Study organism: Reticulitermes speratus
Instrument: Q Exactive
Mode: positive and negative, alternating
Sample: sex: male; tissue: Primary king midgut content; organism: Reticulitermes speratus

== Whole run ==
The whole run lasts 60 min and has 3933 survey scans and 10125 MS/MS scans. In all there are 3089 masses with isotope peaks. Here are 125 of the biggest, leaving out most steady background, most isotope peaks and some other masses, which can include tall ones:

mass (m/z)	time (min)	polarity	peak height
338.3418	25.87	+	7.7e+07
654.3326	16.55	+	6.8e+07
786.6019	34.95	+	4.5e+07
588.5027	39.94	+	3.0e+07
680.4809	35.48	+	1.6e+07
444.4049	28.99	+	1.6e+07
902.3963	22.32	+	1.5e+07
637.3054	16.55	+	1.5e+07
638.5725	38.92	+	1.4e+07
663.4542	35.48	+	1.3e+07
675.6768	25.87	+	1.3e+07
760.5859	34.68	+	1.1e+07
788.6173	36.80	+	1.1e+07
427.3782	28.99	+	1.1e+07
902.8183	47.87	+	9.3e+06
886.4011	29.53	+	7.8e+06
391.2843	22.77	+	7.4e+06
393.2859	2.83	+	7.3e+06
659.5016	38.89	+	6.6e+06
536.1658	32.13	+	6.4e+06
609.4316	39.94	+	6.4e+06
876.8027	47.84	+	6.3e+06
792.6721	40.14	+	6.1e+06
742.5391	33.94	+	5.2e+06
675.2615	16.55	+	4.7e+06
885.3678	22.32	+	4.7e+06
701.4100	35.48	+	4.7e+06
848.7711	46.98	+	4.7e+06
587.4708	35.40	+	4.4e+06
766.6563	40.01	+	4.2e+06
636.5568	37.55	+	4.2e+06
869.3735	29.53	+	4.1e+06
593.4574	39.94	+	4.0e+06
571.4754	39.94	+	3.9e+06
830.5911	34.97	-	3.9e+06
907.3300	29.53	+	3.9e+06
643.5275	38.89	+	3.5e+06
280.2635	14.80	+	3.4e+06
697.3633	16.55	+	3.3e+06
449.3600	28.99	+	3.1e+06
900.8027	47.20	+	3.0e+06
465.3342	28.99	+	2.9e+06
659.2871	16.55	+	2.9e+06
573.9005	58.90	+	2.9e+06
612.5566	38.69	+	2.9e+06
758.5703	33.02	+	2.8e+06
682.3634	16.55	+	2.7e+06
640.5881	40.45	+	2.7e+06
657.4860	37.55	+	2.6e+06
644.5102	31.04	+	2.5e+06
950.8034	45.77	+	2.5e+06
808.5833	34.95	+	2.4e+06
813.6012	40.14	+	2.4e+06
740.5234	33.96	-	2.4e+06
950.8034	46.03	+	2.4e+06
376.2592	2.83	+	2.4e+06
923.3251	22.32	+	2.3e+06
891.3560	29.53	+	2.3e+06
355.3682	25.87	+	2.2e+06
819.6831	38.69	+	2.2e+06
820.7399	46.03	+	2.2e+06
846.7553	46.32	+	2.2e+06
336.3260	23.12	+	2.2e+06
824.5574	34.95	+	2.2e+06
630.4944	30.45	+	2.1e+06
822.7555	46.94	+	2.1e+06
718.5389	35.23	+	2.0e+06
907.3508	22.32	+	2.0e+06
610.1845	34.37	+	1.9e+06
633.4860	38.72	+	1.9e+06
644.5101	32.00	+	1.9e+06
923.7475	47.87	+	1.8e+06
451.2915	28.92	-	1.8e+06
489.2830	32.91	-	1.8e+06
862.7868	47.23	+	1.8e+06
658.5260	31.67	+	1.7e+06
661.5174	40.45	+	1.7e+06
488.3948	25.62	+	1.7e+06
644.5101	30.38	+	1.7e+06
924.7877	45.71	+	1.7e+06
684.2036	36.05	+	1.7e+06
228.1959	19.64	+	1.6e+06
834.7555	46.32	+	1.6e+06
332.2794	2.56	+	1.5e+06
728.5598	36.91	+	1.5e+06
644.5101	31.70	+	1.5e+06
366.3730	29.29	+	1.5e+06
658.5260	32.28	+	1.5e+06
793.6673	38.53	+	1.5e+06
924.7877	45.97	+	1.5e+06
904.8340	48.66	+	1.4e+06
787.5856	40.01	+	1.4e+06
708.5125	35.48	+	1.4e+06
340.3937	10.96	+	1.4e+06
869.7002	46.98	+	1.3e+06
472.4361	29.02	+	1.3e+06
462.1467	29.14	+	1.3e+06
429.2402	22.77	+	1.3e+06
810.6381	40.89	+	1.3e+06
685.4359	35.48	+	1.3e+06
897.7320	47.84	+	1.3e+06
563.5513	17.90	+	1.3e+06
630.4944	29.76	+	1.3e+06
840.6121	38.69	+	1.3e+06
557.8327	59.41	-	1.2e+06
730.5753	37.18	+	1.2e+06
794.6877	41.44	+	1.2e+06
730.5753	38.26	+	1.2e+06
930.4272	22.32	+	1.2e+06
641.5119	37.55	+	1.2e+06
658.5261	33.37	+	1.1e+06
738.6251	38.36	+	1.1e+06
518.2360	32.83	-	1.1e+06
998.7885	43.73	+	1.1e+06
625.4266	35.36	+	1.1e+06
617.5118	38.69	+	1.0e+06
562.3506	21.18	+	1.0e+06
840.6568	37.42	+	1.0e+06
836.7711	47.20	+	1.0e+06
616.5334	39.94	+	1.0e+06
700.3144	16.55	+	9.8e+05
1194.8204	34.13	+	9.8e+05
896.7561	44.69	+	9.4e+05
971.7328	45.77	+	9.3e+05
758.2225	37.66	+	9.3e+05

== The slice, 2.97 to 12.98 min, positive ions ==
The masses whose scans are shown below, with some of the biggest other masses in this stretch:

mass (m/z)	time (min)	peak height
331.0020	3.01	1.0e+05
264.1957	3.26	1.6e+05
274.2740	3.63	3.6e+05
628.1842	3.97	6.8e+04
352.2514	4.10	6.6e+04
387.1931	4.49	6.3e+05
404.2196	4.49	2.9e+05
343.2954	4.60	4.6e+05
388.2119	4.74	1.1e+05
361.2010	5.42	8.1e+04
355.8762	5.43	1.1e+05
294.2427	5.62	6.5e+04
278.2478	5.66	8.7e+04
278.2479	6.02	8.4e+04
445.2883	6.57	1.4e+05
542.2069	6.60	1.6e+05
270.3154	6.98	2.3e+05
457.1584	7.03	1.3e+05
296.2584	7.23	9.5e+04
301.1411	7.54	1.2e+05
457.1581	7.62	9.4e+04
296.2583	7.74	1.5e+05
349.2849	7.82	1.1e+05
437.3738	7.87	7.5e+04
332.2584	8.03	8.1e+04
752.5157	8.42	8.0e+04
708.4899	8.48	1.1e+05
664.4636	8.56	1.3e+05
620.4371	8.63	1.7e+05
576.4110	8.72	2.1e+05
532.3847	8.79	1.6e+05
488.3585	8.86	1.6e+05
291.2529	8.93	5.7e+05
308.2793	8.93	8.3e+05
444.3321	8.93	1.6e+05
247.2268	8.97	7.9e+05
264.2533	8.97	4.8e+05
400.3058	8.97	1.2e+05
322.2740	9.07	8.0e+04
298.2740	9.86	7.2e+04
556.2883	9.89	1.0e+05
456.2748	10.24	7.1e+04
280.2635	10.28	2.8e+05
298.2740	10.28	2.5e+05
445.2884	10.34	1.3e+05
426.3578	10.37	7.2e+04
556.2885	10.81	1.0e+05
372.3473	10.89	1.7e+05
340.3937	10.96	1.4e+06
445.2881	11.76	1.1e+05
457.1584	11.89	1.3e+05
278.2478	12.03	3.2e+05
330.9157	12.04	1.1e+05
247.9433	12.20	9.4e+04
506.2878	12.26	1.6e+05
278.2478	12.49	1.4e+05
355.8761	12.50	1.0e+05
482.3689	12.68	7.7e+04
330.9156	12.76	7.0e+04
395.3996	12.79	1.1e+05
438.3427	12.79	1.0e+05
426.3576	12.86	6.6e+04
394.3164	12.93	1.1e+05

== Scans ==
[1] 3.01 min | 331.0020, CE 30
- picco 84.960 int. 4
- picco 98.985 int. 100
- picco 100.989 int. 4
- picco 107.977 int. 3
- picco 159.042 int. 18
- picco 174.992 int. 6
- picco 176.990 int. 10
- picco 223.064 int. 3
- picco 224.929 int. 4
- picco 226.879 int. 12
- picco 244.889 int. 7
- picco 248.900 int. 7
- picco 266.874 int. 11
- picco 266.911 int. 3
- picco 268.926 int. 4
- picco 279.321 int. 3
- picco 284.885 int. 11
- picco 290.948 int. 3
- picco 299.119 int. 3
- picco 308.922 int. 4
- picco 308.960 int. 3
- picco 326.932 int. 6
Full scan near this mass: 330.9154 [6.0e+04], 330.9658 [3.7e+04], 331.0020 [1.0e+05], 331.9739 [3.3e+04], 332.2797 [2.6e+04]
Likely inorganic or metal-containing ion. Estimated probability 0.80.

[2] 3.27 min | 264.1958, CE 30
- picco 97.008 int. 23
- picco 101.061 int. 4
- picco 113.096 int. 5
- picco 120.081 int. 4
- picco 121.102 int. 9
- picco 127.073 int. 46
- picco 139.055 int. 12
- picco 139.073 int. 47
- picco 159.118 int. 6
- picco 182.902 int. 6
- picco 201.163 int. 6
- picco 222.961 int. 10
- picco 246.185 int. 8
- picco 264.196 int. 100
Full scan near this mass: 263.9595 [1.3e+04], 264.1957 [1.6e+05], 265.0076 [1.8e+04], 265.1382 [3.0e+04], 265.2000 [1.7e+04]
Losses from the precursor: H2O to 246.185.

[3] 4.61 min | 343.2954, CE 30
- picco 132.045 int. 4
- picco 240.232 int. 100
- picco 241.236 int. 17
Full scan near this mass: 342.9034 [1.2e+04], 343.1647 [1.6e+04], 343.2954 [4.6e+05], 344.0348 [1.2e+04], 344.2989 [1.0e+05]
Composition C19H39N2O3+; not identified further. Estimated probability 1.00. Class: Carboxylic acids and derivatives.
Peak assignments:
  m/z 240.232 C15H30NO+

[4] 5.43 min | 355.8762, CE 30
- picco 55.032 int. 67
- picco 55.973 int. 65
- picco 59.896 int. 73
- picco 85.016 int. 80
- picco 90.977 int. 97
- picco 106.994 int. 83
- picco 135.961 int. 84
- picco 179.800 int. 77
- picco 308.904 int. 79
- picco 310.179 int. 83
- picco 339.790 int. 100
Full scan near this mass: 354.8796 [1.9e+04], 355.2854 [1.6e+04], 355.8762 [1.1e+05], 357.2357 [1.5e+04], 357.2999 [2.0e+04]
Likely inorganic or metal-containing ion. Estimated probability 0.65.

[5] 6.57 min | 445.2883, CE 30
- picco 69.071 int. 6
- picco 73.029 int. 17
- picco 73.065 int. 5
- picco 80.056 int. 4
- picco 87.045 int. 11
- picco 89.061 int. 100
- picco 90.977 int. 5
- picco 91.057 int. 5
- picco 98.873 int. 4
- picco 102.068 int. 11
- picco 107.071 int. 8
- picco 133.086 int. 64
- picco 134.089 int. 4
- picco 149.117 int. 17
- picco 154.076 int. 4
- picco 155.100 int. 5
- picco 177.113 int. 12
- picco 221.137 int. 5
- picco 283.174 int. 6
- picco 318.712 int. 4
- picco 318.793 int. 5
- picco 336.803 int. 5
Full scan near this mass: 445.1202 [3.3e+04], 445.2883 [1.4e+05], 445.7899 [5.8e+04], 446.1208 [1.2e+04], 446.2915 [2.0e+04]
Not annotated.

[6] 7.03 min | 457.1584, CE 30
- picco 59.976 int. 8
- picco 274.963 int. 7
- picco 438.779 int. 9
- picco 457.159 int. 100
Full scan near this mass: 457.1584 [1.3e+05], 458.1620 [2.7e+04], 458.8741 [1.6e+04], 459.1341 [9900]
Ion formula probably C21H26N2NaO8+. This ion alone may not settle the call.

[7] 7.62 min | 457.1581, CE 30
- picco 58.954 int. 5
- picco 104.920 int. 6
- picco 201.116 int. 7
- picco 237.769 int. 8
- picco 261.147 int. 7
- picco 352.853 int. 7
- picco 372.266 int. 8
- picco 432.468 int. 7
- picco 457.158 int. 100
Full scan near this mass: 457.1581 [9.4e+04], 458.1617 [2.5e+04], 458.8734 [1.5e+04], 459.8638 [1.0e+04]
Composition C21H26N2NaO8+; not identified further. This ion alone may not settle the call.

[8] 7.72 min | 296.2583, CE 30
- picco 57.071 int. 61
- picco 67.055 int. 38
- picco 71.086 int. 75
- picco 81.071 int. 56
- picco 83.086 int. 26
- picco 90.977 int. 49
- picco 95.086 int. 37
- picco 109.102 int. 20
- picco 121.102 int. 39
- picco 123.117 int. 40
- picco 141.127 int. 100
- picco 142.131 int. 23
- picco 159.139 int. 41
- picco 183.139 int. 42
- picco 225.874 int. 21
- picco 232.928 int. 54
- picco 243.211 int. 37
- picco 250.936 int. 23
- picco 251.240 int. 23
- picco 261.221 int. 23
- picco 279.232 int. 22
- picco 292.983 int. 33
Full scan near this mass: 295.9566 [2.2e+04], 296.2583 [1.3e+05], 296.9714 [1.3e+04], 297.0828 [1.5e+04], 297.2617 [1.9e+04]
Composition C18H34NO2+; not identified further. Estimated probability 0.99.
Peak assignments:
  m/z 279.232 C18H31O2+
  m/z 243.211 C18H27+
  m/z 183.139 C11H19O2+
  m/z 159.139 C9H19O2+
  m/z 141.127 C9H17O+
  m/z 123.117 C9H15+
  m/z 121.102 C9H13+
  m/z 109.102 C8H13+
  m/z 95.086 C7H11+
  m/z 83.086 C6H11+
  m/z 81.071 C6H9+
  m/z 71.086 C5H11+
  m/z 67.055 C5H7+
  m/z 57.071 C4H9+

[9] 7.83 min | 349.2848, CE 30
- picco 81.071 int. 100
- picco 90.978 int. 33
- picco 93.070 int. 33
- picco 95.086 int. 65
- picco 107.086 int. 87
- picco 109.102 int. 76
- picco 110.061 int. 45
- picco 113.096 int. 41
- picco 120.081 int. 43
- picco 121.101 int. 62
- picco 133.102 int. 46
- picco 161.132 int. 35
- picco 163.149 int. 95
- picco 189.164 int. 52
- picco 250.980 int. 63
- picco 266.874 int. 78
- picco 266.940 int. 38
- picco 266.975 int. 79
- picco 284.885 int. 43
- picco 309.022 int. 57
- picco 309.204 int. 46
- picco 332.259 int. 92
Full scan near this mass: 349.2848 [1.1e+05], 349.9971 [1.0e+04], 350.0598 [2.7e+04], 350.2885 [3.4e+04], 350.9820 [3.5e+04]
Composition C21H37N2O2+; not identified further. Estimated probability 0.95.
Peak assignments:
  m/z 332.259 C21H34NO2+
  m/z 189.164 C14H21+
  m/z 163.149 C12H19+
  m/z 161.132 C12H17+
  m/z 133.102 C10H13+
  m/z 121.101 C9H13+
  m/z 120.081 C8H10N+
  m/z 113.096 C7H13O+
  m/z 110.061 C6H8NO+
  m/z 109.102 C8H13+
  m/z 107.086 C8H11+
  m/z 95.086 C7H11+
  m/z 93.070 C7H9+
  m/z 81.071 C6H9+

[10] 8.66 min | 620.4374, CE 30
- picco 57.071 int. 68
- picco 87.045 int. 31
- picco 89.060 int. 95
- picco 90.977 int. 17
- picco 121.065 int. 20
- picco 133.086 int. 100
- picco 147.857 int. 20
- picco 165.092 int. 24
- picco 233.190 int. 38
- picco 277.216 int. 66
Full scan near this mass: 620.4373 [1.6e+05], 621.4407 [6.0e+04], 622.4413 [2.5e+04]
Ion C32H62NO10+, likely [M+NH4]+ of C32H58O10; structure open. Estimated probability 0.95.
Structure candidates for C32H58O10 [M+NH4]+, most likely first:
  Igepal CA, CC(C)(C)CC(C)(C)c1ccc(OCCOCCOCCOCCOCCOCCOCCOCCOCCO)cc1: 48%
  CCCCCCCCc1ccc(OCCOCCOCCOCCOCCOCCOCCOCCOCCO)cc1: 10%
  not listed: 42%
Peak assignments:
  m/z 277.216 C18H29O2+
  m/z 233.190 C16H25O+
  m/z 165.092 C10H13O2+
  m/z 133.086 C6H13O3+
  m/z 121.065 C8H9O+
  m/z 89.060 C4H9O2+
  m/z 87.045 C4H7O2+
  m/z 57.071 C4H9+

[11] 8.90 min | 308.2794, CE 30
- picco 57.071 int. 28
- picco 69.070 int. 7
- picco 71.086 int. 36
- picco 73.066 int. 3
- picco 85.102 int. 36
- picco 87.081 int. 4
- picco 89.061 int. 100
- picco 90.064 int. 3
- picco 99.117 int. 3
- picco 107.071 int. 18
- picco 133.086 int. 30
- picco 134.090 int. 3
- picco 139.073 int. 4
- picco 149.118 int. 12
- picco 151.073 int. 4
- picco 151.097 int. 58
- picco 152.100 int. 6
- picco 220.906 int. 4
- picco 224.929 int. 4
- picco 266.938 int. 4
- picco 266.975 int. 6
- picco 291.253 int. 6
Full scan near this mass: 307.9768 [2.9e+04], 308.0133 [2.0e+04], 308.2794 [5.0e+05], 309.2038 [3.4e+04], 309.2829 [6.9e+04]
Ion C16H38NO4+, likely [M+NH4]+ of C16H34O4; structure open. Estimated probability 0.96. Class: Organooxygen compounds.
Structure candidates for C16H34O4 [M+NH4]+, most likely first:
  2-[2-(2-decoxyethoxy)ethoxy]ethanol, CCCCCCCCCCOCCOCCOCCO: 49%
  2-[2-[2-(8-methylnonoxy)ethoxy]ethoxy]ethanol, CC(C)CCCCCCCOCCOCCOCCO: 14%
  2-[2-[2-(3-methylnonoxy)ethoxy]ethoxy]ethanol, CCCCCCC(C)CCOCCOCCOCCO: 6%
  2-[2-[2-(7-methylnonoxy)ethoxy]ethoxy]ethanol, CCC(C)CCCCCCOCCOCCOCCO: 4%
  not listed: 27%
Peak assignments:
  m/z 291.253 C16H35O4+
  m/z 151.097 C6H15O4+
  m/z 149.118 C7H17O3+
  m/z 107.071 C4H11O3+
  m/z 85.102 C6H13+
  m/z 71.086 C5H11+
  m/z 69.070 C5H9+
  m/z 57.071 C4H9+

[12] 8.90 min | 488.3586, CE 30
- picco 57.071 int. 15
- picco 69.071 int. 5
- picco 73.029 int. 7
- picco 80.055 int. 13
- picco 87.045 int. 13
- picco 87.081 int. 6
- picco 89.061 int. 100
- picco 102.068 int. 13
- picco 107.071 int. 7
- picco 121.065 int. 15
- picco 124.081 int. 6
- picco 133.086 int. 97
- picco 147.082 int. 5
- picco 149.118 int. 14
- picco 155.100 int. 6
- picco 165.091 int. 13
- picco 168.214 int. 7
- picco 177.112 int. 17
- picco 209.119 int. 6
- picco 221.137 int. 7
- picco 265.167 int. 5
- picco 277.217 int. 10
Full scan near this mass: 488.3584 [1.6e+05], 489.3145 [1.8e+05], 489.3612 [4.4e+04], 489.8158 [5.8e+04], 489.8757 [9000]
[M+NH4]+ of C26H46O7; best candidate, uncertain: CC(C)(C)CC(C)(C)c1ccc(OCCOCCOCCOCCOCCOCCO)cc1. Estimated probability 0.61. Class: Benzene and substituted derivatives.
Structure candidates for C26H46O7 [M+NH4]+, most likely first:
  CC(C)(C)CC(C)(C)c1ccc(OCCOCCOCCOCCOCCOCCO)cc1: 61%
  not listed: 39%
Peak assignments:
  m/z 209.119 C12H17O3+
  m/z 165.091 C10H13O2+
  m/z 149.118 C7H17O3+
  m/z 147.082 C10H11O+
  m/z 121.065 C8H9O+
  m/z 107.071 C4H11O3+
  m/z 87.081 C5H11O+
  m/z 87.045 C4H7O2+
  m/z 73.029 C3H5O2+
  m/z 69.071 C5H9+
  m/z 57.071 C4H9+

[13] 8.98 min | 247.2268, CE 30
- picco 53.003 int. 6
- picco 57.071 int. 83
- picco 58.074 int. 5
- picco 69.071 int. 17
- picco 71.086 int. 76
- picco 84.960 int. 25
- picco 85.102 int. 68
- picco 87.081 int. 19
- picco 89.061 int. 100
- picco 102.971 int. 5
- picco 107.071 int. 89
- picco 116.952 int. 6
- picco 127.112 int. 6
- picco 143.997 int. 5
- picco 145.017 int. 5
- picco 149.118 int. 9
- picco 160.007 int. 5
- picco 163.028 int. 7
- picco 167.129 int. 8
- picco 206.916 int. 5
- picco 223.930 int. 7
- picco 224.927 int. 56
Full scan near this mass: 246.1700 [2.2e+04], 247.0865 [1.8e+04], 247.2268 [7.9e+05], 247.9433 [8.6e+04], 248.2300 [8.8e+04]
[M+H]+ of C14H30O3; a weak lead is 2-(2-decoxyethoxy)ethanol, CCCCCCCCCCOCCOCCO or something close to it. Estimated probability 0.66. Class: Organooxygen compounds.
Peak assignments:
  m/z 149.118 C7H17O3+
  m/z 127.112 C8H15O+
  m/z 107.071 C4H11O3+
  m/z 87.081 C5H11O+
  m/z 85.102 C6H13+
  m/z 71.086 C5H11+
  m/z 69.071 C5H9+
  m/z 57.071 C4H9+

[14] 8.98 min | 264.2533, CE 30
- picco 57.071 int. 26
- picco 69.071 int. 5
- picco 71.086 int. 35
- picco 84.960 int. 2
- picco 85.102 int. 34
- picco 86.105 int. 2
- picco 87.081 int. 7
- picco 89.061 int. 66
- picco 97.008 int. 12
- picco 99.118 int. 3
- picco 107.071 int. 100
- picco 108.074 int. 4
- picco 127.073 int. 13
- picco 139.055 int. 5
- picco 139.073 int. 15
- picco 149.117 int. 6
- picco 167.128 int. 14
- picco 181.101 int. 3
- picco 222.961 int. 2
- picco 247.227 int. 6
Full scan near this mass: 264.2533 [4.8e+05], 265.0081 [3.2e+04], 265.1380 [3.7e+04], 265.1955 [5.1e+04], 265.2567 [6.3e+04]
Appears at about the same time as scan 13, and together they fit one molecule, C14H30O3, as [M+H]+ there and [M+NH4]+ here. That would make the ion C14H34NO3+.
Structure candidates for C14H30O3 [M+NH4]+, most likely first:
  2-(2-decoxyethoxy)ethanol, CCCCCCCCCCOCCOCCO: 24%
  2-[2-(8-methylnonoxy)ethoxy]ethanol, CC(C)CCCCCCCOCCOCCO: 8%
  2-[2-(7-methylnonoxy)ethoxy]ethanol, CCC(C)CCCCCCOCCOCCO: 4%
  not listed: 64%
Peak assignments:
  m/z 247.227 C14H31O3+
  m/z 149.117 C7H17O3+
  m/z 107.071 C4H11O3+
  m/z 87.081 C5H11O+
  m/z 85.102 C6H13+
  m/z 71.086 C5H11+
  m/z 69.071 C5H9+
  m/z 57.071 C4H9+

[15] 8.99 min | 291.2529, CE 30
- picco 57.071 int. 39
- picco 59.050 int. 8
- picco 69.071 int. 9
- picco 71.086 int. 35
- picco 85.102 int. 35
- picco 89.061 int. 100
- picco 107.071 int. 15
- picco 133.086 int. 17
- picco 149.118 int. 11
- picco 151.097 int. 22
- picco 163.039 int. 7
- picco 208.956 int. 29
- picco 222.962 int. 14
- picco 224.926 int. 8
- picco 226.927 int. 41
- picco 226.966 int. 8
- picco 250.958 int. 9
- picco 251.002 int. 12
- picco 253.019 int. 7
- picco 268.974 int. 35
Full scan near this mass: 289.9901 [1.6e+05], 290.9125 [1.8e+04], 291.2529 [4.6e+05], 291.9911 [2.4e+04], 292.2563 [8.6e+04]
Elutes with scan 11, and together they fit one molecule, C16H34O4, as [M+NH4]+ there and [M+H]+ here. That would make the ion C16H35O4+.
Structure candidates for C16H34O4 [M+H]+, most likely first:
  2-[2-(2-decoxyethoxy)ethoxy]ethanol, CCCCCCCCCCOCCOCCOCCO: 54%
  2-[2-(2-decan-2-yloxyethoxy)ethoxy]ethanol, CCCCCCCCC(C)OCCOCCOCCO: 4%
  not listed: 42%
Peak assignments:
  m/z 151.097 C6H15O4+
  m/z 149.118 C7H17O3+
  m/z 107.071 C4H11O3+
  m/z 85.102 C6H13+
  m/z 71.086 C5H11+
  m/z 69.071 C5H9+
  m/z 59.050 C3H7O+
  m/z 57.071 C4H9+

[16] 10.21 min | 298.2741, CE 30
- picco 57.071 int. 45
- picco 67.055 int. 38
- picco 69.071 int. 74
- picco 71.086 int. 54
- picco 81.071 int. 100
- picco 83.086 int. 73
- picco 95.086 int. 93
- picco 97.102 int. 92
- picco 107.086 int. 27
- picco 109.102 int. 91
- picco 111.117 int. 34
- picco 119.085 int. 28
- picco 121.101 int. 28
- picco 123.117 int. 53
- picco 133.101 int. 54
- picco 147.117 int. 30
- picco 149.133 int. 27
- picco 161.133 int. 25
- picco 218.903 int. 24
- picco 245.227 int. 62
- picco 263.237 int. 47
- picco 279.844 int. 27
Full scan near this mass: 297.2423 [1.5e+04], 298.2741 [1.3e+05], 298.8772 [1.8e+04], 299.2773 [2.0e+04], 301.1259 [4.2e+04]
Composition C18H36NO2+; not identified further. Estimated probability 1.00.
Peak assignments:
  m/z 263.237 C18H31O+
  m/z 245.227 C18H29+
  m/z 161.133 C12H17+
  m/z 149.133 C11H17+
  m/z 147.117 C11H15+
  m/z 133.101 C10H13+
  m/z 123.117 C9H15+
  m/z 121.101 C9H13+
  m/z 119.085 C9H11+
  m/z 111.117 C8H15+
  m/z 109.102 C8H13+
  m/z 107.086 C8H11+
  m/z 97.102 C7H13+
  m/z 95.086 C7H11+
  m/z 83.086 C6H11+
  m/z 81.071 C6H9+
  m/z 71.086 C5H11+
  m/z 69.071 C5H9+
  m/z 67.055 C5H7+
  m/z 57.071 C4H9+

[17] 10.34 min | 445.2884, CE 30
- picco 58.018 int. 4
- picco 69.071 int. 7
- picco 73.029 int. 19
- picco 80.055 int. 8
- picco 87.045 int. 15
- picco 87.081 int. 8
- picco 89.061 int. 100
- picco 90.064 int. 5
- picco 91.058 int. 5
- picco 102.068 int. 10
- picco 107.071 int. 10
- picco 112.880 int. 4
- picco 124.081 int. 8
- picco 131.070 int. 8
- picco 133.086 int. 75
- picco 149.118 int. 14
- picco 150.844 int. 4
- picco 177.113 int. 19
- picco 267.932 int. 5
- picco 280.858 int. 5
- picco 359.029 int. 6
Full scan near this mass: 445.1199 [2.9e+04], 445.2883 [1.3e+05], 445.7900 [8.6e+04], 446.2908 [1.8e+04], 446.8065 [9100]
Unassigned.

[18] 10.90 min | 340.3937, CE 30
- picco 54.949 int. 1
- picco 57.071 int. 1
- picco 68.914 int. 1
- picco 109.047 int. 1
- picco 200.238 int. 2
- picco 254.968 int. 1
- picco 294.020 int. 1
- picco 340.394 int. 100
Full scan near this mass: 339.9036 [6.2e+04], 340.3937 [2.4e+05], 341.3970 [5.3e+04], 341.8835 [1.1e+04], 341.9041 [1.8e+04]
Ion formula probably C23H50N+.

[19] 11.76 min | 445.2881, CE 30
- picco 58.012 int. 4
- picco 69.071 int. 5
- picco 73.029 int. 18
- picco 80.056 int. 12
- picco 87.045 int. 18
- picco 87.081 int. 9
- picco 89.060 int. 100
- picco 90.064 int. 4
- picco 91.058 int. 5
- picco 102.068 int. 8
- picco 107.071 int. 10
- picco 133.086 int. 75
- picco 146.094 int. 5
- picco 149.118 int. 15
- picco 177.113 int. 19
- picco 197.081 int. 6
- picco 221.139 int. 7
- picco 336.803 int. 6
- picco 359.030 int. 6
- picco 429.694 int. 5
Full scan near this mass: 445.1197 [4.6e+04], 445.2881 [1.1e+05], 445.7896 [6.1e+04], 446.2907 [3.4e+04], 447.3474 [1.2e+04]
Unassigned.

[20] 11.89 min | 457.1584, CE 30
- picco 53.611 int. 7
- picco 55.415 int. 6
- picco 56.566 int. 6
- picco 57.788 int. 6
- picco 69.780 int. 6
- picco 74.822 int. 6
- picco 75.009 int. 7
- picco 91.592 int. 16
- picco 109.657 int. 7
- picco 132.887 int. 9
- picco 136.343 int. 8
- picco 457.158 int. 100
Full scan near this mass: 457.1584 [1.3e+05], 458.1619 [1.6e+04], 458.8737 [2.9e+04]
Composition C21H26N2NaO8+; not identified further. This ion alone may not settle the call.

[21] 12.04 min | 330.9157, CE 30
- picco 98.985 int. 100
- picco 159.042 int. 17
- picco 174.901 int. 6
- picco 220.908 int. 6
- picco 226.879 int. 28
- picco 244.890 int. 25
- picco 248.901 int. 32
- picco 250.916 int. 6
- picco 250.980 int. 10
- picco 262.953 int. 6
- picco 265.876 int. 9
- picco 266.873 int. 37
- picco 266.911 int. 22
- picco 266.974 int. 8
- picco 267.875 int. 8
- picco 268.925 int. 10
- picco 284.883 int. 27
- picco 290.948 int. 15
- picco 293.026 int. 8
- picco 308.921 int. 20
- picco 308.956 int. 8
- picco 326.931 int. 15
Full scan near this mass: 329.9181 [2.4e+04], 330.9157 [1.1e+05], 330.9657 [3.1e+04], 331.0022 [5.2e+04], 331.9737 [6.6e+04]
Likely inorganic or metal-containing ion. Estimated probability 0.80. The spectrum may be mixed.

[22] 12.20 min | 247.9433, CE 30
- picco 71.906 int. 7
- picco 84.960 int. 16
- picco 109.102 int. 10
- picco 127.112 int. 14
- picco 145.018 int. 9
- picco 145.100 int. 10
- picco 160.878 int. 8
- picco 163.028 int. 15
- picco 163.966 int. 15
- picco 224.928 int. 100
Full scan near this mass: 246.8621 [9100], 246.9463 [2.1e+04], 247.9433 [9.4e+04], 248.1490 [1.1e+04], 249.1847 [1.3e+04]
Likely inorganic or metal-containing ion. Estimated probability 0.80.

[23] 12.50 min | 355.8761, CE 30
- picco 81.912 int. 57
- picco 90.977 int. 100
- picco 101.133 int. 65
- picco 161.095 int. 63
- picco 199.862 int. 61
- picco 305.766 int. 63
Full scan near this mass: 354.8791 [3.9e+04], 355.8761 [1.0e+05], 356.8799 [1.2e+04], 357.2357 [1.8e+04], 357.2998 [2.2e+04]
Likely inorganic or metal-containing ion. Estimated probability 0.65.

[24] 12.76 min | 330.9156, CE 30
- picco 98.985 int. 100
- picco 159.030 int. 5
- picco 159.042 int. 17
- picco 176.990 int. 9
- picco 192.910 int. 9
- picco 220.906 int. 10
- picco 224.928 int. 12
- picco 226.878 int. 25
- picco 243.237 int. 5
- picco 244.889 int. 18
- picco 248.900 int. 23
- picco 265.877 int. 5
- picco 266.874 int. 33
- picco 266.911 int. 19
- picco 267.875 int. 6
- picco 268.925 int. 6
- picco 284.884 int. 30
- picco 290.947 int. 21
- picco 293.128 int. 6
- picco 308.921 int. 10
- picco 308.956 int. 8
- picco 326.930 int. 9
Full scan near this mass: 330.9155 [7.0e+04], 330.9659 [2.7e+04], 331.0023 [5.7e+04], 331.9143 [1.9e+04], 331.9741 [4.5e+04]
Likely inorganic or metal-containing ion. Estimated probability 0.80. The spectrum may be mixed.

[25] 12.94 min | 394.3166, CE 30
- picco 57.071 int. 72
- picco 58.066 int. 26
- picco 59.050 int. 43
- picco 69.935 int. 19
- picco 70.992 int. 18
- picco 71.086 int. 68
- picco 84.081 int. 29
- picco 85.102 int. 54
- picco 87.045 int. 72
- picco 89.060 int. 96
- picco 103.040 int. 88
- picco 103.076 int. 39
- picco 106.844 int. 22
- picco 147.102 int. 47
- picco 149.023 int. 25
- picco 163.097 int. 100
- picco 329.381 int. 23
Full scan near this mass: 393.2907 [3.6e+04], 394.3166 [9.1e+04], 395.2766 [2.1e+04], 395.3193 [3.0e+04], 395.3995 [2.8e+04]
Composition C20H44NO6+; not identified further. Estimated probability 0.99.
Peak assignments:
  m/z 163.097 C7H15O4+
  m/z 147.102 C7H15O3+
  m/z 103.076 C5H11O2+
  m/z 103.040 C4H7O3+
  m/z 89.060 C4H9O2+
  m/z 87.045 C4H7O2+
  m/z 85.102 C6H13+
  m/z 71.086 C5H11+
  m/z 59.050 C3H7O+
  m/z 57.071 C4H9+

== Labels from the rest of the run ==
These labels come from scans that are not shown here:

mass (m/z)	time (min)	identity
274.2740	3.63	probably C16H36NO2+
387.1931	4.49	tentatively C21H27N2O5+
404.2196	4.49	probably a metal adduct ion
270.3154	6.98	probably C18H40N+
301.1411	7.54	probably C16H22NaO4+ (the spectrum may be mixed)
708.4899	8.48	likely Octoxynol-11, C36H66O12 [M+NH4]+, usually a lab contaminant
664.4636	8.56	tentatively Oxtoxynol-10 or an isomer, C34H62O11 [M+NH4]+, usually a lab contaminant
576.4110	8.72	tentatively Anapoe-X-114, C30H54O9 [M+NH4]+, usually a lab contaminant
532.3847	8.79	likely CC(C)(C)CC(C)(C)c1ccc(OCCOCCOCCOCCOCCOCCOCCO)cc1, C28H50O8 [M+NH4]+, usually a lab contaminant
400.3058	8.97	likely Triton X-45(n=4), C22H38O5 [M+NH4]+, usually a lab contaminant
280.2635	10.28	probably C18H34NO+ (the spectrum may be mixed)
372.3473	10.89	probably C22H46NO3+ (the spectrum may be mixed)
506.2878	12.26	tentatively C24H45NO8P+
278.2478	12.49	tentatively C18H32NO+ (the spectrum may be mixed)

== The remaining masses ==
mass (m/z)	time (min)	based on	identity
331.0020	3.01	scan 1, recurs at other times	probably an inorganic or metal-containing ion (perhaps background, or a peak's tail)
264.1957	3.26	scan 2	no label
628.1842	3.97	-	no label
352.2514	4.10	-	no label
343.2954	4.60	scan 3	C19H39N2O3+
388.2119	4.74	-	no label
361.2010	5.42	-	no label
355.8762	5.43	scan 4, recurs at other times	probably an inorganic or metal-containing ion (perhaps background, or a peak's tail)
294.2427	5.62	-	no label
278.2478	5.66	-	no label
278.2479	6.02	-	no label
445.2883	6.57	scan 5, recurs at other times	no label (perhaps background, or a peak's tail)
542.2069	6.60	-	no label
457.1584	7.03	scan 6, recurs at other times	tentatively C21H26N2NaO8+ (perhaps background, or a peak's tail)
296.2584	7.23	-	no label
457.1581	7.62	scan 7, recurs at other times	probably C21H26N2NaO8+ (perhaps background, or a peak's tail)
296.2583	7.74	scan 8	C18H34NO2+
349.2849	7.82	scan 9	C21H37N2O2+
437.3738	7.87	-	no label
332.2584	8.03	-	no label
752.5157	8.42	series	likely an ethoxylated polymer, one of a series with steps of C2H4O
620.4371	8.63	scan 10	probably C32H58O10 [M+NH4]+, in a PEG-type series, so probably a contaminant
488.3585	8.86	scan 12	tentatively CC(C)(C)CC(C)(C)c1ccc(OCCOCCOCCOCCOCCOCCO)cc1, C26H46O7 [M+NH4]+, usually a lab contaminant
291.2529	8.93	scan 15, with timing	probably [M+H]+ of the molecule that gives 308.2793 (C16H34O4)
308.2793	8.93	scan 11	probably C16H34O4 [M+NH4]+
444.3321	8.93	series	likely an ethoxylated polymer, one of a series with steps of C2H4O
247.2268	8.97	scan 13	tentatively 2-(2-decoxyethoxy)ethanol or an isomer, C14H30O3 [M+H]+, usually a lab contaminant
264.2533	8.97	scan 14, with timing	probably [M+NH4]+ of the molecule that gives 247.2268 (tentatively 2-(2-decoxyethoxy)ethanol or an isomer), usually a lab contaminant
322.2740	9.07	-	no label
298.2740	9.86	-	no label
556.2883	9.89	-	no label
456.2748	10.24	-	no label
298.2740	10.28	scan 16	C18H36NO2+
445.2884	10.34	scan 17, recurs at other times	no label (perhaps background, or a peak's tail)
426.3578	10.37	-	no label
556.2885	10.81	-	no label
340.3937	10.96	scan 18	tentatively C23H50N+
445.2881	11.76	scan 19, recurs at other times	no label (perhaps background, or a peak's tail)
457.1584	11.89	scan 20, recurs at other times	probably C21H26N2NaO8+ (perhaps background, or a peak's tail)
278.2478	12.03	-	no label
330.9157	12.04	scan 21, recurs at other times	probably an inorganic or metal-containing ion (perhaps background, or a peak's tail)
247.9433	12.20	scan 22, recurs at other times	probably an inorganic or metal-containing ion (perhaps background, or a peak's tail)
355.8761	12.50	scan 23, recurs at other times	probably an inorganic or metal-containing ion (perhaps background, or a peak's tail)
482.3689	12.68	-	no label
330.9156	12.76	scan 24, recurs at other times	probably an inorganic or metal-containing ion (perhaps background, or a peak's tail)
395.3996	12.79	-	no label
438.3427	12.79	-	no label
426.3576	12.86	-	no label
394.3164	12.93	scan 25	C20H44NO6+

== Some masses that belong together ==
- At 8.93 min, 2 masses probably come from one molecule, C16H34O4: 308.2793 [M+NH4]+ and 291.2529 [M+H]+.
- At 8.97 min, 2 masses probably come from one molecule, tentatively 2-(2-decoxyethoxy)ethanol or an isomer (C14H30O3), usually a lab contaminant: 247.2268 [M+H]+ and 264.2533 [M+NH4]+.